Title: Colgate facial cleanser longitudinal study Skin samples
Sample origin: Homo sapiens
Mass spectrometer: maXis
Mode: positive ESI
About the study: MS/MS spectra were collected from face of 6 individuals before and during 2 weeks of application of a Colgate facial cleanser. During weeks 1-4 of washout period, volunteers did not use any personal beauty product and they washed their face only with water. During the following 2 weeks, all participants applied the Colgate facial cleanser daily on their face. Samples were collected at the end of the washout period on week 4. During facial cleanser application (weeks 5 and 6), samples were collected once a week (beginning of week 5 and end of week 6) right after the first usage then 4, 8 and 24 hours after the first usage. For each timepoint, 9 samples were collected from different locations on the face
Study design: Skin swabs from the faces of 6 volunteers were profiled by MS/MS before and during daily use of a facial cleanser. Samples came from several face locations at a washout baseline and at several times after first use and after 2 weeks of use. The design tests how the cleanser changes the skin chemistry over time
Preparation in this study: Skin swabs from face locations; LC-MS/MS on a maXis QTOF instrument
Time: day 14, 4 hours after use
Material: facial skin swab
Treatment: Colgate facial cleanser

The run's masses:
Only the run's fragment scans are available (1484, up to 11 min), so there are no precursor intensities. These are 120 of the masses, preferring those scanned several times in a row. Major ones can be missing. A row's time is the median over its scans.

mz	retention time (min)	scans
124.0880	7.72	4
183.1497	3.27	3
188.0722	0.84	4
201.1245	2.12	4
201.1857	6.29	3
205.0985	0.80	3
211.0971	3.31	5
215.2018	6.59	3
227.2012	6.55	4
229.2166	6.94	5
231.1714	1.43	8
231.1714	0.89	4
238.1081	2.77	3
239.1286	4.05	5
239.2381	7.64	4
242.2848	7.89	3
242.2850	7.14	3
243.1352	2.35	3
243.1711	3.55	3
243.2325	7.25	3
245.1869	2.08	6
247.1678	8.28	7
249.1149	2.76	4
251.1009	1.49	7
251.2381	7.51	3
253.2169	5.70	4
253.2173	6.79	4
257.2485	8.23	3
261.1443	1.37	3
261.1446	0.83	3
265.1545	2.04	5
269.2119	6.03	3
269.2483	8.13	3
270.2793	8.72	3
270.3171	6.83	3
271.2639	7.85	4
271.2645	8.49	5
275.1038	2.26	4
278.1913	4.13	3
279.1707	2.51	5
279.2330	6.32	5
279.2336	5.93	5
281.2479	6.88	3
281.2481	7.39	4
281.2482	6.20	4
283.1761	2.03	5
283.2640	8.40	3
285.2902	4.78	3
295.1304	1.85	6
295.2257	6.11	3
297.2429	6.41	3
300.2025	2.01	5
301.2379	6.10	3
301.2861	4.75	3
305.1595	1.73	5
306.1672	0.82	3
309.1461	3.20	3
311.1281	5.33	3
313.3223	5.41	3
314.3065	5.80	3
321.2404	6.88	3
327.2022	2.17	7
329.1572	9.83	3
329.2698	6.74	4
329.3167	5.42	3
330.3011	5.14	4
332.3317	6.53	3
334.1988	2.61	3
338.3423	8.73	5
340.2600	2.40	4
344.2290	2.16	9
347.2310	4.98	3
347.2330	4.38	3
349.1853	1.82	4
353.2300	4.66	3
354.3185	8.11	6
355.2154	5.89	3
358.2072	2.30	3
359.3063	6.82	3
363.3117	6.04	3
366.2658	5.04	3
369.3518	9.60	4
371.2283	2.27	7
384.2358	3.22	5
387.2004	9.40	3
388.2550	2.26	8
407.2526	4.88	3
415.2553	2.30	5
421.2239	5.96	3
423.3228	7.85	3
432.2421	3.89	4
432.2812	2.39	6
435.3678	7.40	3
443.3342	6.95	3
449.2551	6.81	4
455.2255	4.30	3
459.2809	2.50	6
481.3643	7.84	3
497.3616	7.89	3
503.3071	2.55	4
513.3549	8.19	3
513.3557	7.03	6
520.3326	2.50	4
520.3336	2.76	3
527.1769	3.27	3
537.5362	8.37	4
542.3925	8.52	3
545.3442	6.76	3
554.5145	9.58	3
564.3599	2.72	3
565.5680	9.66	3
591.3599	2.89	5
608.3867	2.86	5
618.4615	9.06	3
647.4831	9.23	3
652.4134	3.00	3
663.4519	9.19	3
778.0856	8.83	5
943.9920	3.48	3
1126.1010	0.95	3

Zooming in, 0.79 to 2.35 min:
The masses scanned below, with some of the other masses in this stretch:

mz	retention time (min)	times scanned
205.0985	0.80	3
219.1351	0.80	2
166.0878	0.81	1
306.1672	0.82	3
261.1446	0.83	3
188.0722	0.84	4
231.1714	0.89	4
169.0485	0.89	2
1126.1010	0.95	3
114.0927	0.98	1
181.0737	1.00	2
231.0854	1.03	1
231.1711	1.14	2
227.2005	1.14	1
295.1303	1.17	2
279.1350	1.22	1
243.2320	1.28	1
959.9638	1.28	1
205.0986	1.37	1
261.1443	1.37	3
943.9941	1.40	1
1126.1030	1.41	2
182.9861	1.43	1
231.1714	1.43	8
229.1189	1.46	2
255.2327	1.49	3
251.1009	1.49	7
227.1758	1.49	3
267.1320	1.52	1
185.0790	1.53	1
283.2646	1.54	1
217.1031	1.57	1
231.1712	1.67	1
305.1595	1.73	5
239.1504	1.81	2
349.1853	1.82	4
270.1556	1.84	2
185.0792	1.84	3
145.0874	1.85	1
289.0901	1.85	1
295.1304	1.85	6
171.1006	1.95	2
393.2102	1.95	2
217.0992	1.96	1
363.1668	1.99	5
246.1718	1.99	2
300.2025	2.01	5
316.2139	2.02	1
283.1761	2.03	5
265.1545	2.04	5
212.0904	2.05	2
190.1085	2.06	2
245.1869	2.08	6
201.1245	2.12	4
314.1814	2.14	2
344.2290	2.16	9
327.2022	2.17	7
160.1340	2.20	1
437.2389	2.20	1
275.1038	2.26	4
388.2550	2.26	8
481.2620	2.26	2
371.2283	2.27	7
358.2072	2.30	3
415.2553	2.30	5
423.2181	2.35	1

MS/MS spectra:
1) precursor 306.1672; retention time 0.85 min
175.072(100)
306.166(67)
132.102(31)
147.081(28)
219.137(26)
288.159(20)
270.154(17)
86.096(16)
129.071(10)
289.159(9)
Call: Likely formula C12H23N3O6 ([M+H]+, ion C12H24N3O6+). (p = 0.92).
Peak formulas, by exact mass:
86.096 C5H12N+
132.102 C6H14NO2+
147.081 C10H11O+
175.072 C6H11N2O4+
306.166 C12H24N3O6+ (precursor)

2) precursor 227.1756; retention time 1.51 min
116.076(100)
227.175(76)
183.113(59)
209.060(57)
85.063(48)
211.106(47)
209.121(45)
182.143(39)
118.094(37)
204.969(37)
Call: Best ion formula, uncertain: C12H23N2O2+. A better scan would help confirm this. Much of the strong signal is not assigned to this ion.

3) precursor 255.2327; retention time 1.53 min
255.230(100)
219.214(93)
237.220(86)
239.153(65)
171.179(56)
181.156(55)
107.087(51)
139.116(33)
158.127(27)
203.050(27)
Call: Best ion formula, uncertain: C16H31O2+. Much of the strong signal is not assigned to this ion.

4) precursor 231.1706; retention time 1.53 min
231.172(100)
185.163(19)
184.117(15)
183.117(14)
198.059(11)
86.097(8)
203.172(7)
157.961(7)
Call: Composition C11H23N2O3+; not identified further. A better scan would help confirm this.

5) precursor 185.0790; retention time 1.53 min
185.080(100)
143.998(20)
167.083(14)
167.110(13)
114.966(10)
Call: Best ion formula, uncertain: C9H13O4+. A better scan would help confirm this.

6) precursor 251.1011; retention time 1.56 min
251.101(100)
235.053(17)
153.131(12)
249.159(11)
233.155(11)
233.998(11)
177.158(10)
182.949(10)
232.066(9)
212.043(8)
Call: Best ion formula, uncertain: C10H16N2NaO4+. A better scan would help confirm this.

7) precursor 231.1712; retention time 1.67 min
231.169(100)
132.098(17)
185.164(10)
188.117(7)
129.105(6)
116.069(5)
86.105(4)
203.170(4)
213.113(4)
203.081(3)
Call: Composition C11H23N2O3+; not identified further. A better scan would help confirm this.

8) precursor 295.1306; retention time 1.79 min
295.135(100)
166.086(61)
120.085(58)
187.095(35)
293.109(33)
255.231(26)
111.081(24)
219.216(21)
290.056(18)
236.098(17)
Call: By mass alone: 111.081 C7H11O+. No formula scored well. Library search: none.

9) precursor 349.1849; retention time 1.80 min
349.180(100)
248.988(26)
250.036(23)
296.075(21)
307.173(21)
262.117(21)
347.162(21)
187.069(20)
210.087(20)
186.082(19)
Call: Best ion formula, uncertain: C18H23F2N4O+. A better scan would help confirm this.

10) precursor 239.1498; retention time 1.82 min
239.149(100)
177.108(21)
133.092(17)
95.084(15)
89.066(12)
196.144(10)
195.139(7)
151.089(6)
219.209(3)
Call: Best ion formula, uncertain: C10H23O6+. A better scan would help confirm this.

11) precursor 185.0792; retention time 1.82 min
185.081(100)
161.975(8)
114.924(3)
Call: Best ion formula, uncertain: C9H13O4+. A better scan would help confirm this.

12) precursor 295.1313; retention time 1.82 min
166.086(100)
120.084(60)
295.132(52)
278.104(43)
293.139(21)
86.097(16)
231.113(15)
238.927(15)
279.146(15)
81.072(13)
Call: Neutral losses: NH3 to 278.104. Tentative formulas, best first: C11H23N2O5S+, score 0.57. Under C11H23N2O5S+: assigned ions: 278.104 C11H20NO5S+, 166.086 C9H12NO2+, 120.084 C5H14NS+, 86.097 C5H12N+. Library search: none.

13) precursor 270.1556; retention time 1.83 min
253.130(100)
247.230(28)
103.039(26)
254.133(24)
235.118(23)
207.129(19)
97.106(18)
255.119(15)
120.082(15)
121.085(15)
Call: Best ion formula, uncertain: C11H20N5O3+.

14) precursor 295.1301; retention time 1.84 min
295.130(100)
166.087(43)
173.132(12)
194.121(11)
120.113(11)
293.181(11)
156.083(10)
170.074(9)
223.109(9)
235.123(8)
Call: [M+H]+ of C14H18N2O5; best candidate, uncertain: Glutamylphenylalanine, NC(CCC(=O)NC(Cc1ccccc1)C(=O)O)C(=O)O. A better scan would help confirm this. (p = 0.67).
Peak formulas, by exact mass:
166.087 C9H12NO2+
173.132 C13H17+
223.109 C11H15N2O3+ loss of C3H4O2
Chance of each structure for C14H18N2O5 [M+H]+:
Glutamylphenylalanine, NC(CCC(=O)NC(Cc1ccccc1)C(=O)O)C(=O)O (0.67)
other (0.33)

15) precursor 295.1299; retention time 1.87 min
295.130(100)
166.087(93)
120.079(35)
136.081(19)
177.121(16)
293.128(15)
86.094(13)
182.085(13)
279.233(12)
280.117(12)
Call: [M+H]+ of C14H18N2O5; best candidate, uncertain: Glutamylphenylalanine, NC(CCC(=O)NC(Cc1ccccc1)C(=O)O)C(=O)O.

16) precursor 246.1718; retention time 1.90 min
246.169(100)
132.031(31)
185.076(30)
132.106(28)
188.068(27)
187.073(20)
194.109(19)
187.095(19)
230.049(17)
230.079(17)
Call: Best ion formula, uncertain: C12H24NO4+. A better scan would help confirm this.

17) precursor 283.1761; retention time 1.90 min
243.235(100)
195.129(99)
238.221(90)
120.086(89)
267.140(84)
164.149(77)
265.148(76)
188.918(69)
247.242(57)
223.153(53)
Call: Composition C12H27O7+; not identified further. A better scan would help confirm this. Much of the strong signal is not assigned to this ion.

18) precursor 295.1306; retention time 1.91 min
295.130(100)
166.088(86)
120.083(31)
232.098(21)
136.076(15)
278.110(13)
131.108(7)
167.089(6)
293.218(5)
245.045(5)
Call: Best ion formula, uncertain: C14H19N2O5+.

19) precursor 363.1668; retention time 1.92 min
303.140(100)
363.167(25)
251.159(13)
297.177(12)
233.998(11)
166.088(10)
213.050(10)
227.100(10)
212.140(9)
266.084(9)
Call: Best ion formula, uncertain: C22H23N2O3+. A better scan would help confirm this. (p = 0.60).
Peak formulas, by exact mass:
303.140 C21H19O2+ loss of CH4N2O
363.167 C22H23N2O3+ (precursor)

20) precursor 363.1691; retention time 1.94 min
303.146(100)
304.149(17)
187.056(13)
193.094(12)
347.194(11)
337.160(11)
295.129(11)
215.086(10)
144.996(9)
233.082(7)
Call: Best ion formula, uncertain: C22H23N2O3+. A better scan would help confirm this. Much of the strong signal is not assigned to this ion.

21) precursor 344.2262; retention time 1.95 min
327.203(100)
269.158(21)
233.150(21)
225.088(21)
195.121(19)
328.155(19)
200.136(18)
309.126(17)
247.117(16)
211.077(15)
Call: Composition C14H34NO8+; not identified further. A better scan would help confirm this.

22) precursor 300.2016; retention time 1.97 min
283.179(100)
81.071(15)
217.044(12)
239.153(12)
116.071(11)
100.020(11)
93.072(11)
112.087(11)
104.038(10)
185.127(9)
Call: Composition C12H30NO7+; not identified further. A better scan would help confirm this.

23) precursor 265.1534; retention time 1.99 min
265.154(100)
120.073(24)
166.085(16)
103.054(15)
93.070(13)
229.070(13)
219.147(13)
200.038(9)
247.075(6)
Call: Composition C14H21N2O3+; not identified further. A better scan would help confirm this.

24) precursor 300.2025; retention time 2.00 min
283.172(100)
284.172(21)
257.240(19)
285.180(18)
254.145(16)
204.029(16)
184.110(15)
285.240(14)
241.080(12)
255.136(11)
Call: Best ion formula, uncertain: C12H30NO7+. A better scan would help confirm this.

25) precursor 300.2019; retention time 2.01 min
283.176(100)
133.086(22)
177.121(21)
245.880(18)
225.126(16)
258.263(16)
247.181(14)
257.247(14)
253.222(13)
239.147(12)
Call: Best ion formula, uncertain: C12H30NO7+. Another ion of the same compound would help confirm this.

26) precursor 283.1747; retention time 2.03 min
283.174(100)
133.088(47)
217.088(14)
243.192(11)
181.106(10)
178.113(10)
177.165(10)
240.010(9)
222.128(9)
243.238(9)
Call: Composition C12H27O7+; not identified further. A better scan would help confirm this.

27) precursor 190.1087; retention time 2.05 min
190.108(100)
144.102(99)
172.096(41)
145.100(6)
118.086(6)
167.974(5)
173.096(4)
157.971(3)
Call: Composition C8H16NO4+; not identified further. (p = 1.00).
Peak formulas, by exact mass:
118.086 C5H12NO2+ loss of C3H4O2
144.102 C7H14NO2+ loss of CH2O2
172.096 C8H14NO3+ loss of H2O
190.108 C8H16NO4+ (precursor)

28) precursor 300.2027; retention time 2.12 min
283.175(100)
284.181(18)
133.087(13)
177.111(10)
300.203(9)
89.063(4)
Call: Neutral losses: NH3 to 283.175. No formula scored well. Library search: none.

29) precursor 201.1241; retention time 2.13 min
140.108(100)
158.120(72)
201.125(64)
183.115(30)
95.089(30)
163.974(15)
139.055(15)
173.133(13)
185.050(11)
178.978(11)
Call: By mass alone: 140.108 C8H14NO+. No formula scored well. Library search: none.

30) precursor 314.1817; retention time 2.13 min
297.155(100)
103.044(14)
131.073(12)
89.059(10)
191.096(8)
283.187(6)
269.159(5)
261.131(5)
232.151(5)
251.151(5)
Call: Likely formula C12H24O8 ([M+NH4]+, ion C12H28NO8+). A better scan would help confirm this. (p = 0.90).
Peak formulas, by exact mass:
89.059 C4H9O2+
261.131 C12H21O6+ loss of 2 H2O + NH3
269.159 C11H25O7+ loss of CH3NO
297.155 C12H25O8+ loss of NH3

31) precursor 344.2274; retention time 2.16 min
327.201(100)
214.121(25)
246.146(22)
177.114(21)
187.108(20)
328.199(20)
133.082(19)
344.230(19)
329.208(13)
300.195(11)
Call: Best ion formula, uncertain: C14H34NO8+. A better scan would help confirm this. (p = 0.87).
Peak formulas, by exact mass:
327.201 C14H31O8+ loss of NH3
344.230 C14H34NO8+ (precursor)

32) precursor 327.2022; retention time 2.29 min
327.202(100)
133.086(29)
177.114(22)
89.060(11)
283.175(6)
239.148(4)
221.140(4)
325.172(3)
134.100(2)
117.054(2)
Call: [M+H]+ of C14H30O8; best candidate, uncertain: heptaethylene glycol, OCCOCCOCCOCCOCCOCCOCCO. (p = 0.57). Class: Organooxygen compounds. A better scan would help confirm this.
Peak formulas, by exact mass:
89.060 C4H9O2+
117.054 C5H9O3+
133.086 C6H13O3+
239.148 C10H23O6+ loss of C4H8O2
283.175 C12H27O7+ loss of C2H4O
327.202 C14H31O8+ (precursor)
Chance of each structure for C14H30O8 [M+H]+:
heptaethylene glycol, OCCOCCOCCOCCOCCOCCOCCO (0.57)
other (0.43)

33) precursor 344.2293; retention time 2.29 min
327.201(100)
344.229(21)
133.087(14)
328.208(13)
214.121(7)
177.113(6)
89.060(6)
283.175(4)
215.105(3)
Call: Comes out with scan 32, and together they fit one molecule, C14H30O8, as [M+H]+ there and [M+NH4]+ here. Best structure, with high confidence: heptaethylene glycol, OCCOCCOCCOCCOCCOCCOCCO (C14H30O8, [M+NH4]+). (p = 0.96). Class: Organooxygen compounds.
Peak formulas, by exact mass:
89.060 C4H9O2+ (*CCOCCO)
133.087 C6H13O3+ (*CCOCCOCCO)
177.113 C8H17O4+ (*CCOCCOCCOCCO)
327.201 C14H31O8+ loss of NH3
344.229 C14H34NO8+ (precursor)
Chance of each structure for C14H30O8 [M+NH4]+:
heptaethylene glycol, OCCOCCOCCOCCOCCOCCOCCO (0.96)
other (0.04)

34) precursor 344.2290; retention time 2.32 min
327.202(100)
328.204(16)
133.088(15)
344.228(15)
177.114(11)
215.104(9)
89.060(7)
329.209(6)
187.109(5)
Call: Elutes with scan 32, and together they fit one molecule, C14H30O8, as [M+H]+ there and [M+NH4]+ here. Best structure, with high confidence: heptaethylene glycol, OCCOCCOCCOCCOCCOCCOCCO (C14H30O8, [M+NH4]+). (p = 0.95). Class: Organooxygen compounds.
Peak formulas, by exact mass:
89.060 C4H9O2+ (*CCOCCO)
327.202 C14H31O8+ loss of NH3
344.228 C14H34NO8+ (precursor)
Chance of each structure for C14H30O8 [M+NH4]+:
heptaethylene glycol, OCCOCCOCCOCCOCCOCCOCCO (0.95)
other (0.05)

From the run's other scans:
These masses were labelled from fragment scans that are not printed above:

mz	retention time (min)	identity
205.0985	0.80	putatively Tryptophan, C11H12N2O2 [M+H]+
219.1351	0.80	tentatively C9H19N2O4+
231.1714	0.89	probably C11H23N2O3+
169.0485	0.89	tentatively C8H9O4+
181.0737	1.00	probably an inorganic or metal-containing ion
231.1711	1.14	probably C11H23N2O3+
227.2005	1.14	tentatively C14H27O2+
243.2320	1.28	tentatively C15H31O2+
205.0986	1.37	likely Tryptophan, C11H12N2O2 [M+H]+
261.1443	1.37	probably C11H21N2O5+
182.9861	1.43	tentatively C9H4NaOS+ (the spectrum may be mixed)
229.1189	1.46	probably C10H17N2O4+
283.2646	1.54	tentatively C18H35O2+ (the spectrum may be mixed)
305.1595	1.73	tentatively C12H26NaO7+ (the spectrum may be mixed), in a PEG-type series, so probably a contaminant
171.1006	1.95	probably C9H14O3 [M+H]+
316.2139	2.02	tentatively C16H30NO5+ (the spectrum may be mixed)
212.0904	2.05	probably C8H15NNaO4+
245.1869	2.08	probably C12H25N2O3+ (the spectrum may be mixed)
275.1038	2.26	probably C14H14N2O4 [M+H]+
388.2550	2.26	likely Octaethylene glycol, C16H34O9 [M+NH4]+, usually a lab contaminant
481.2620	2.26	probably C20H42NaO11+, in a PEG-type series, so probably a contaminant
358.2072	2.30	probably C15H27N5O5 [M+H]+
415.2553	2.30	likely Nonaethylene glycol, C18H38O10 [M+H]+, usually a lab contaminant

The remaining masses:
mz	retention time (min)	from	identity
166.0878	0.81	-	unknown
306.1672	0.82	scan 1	probably C12H23N3O6 [M+H]+
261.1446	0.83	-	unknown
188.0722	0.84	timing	probably [M+H-NH3]+ of the molecule that gives 205.0985 (putatively Tryptophan)
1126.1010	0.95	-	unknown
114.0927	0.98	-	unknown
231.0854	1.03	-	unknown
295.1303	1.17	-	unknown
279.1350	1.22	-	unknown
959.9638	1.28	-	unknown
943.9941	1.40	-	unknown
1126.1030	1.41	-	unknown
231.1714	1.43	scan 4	probably C11H23N2O3+
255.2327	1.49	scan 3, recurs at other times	tentatively C16H31O2+ (the spectrum may be mixed) (perhaps background, or a peak's tail)
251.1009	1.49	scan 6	tentatively C10H16N2NaO4+
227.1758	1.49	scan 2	tentatively C12H23N2O2+ (the spectrum may be mixed)
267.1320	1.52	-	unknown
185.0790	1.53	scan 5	tentatively C9H13O4+
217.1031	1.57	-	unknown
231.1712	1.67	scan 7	probably C11H23N2O3+
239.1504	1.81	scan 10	tentatively C10H23O6+, in a PEG-type series, so probably a contaminant
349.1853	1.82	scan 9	tentatively C18H23F2N4O+
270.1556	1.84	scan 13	tentatively C11H20N5O3+
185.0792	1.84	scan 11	tentatively C9H13O4+
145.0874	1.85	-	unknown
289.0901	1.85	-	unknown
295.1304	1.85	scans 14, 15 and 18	tentatively Glutamylphenylalanine, C14H18N2O5 [M+H]+
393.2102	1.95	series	likely an ethoxylated polymer, one of a series with steps of C2H4O
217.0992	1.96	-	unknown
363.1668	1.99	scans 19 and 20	tentatively C22H23N2O3+
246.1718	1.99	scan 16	tentatively C12H24NO4+
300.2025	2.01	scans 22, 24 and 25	probably C12H30NO7+
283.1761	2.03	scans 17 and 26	probably C12H27O7+ (the spectrum may be mixed), in a PEG-type series, so probably a contaminant
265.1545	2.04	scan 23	probably C14H21N2O3+
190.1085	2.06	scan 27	C8H16NO4+
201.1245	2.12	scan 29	unknown
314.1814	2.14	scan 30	probably C12H24O8 [M+NH4]+
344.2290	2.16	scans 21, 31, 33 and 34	heptaethylene glycol, C14H30O8 [M+NH4]+, usually a lab contaminant
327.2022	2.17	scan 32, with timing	probably [M+H]+ of the molecule that gives 344.2290 (heptaethylene glycol), usually a lab contaminant
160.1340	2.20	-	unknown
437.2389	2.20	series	likely an ethoxylated polymer, one of a series with steps of C2H4O
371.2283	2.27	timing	probably [M+H]+ of the molecule that gives 388.2550 (likely Octaethylene glycol), usually a lab contaminant
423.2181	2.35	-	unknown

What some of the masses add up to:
- At 0.80 min, 2 masses probably come from one molecule, putatively Tryptophan (C11H12N2O2): 205.0985 [M+H]+ and 188.0722 [M+H-NH3]+.
- At 2.16 min, 2 masses probably come from one molecule, heptaethylene glycol (C14H30O8), usually a lab contaminant: 344.2290 [M+NH4]+ and 327.2022 [M+H]+.
- At 2.26 min, 2 masses probably come from one molecule, likely Octaethylene glycol (C16H34O9), usually a lab contaminant: 388.2550 [M+NH4]+ and 371.2283 [M+H]+.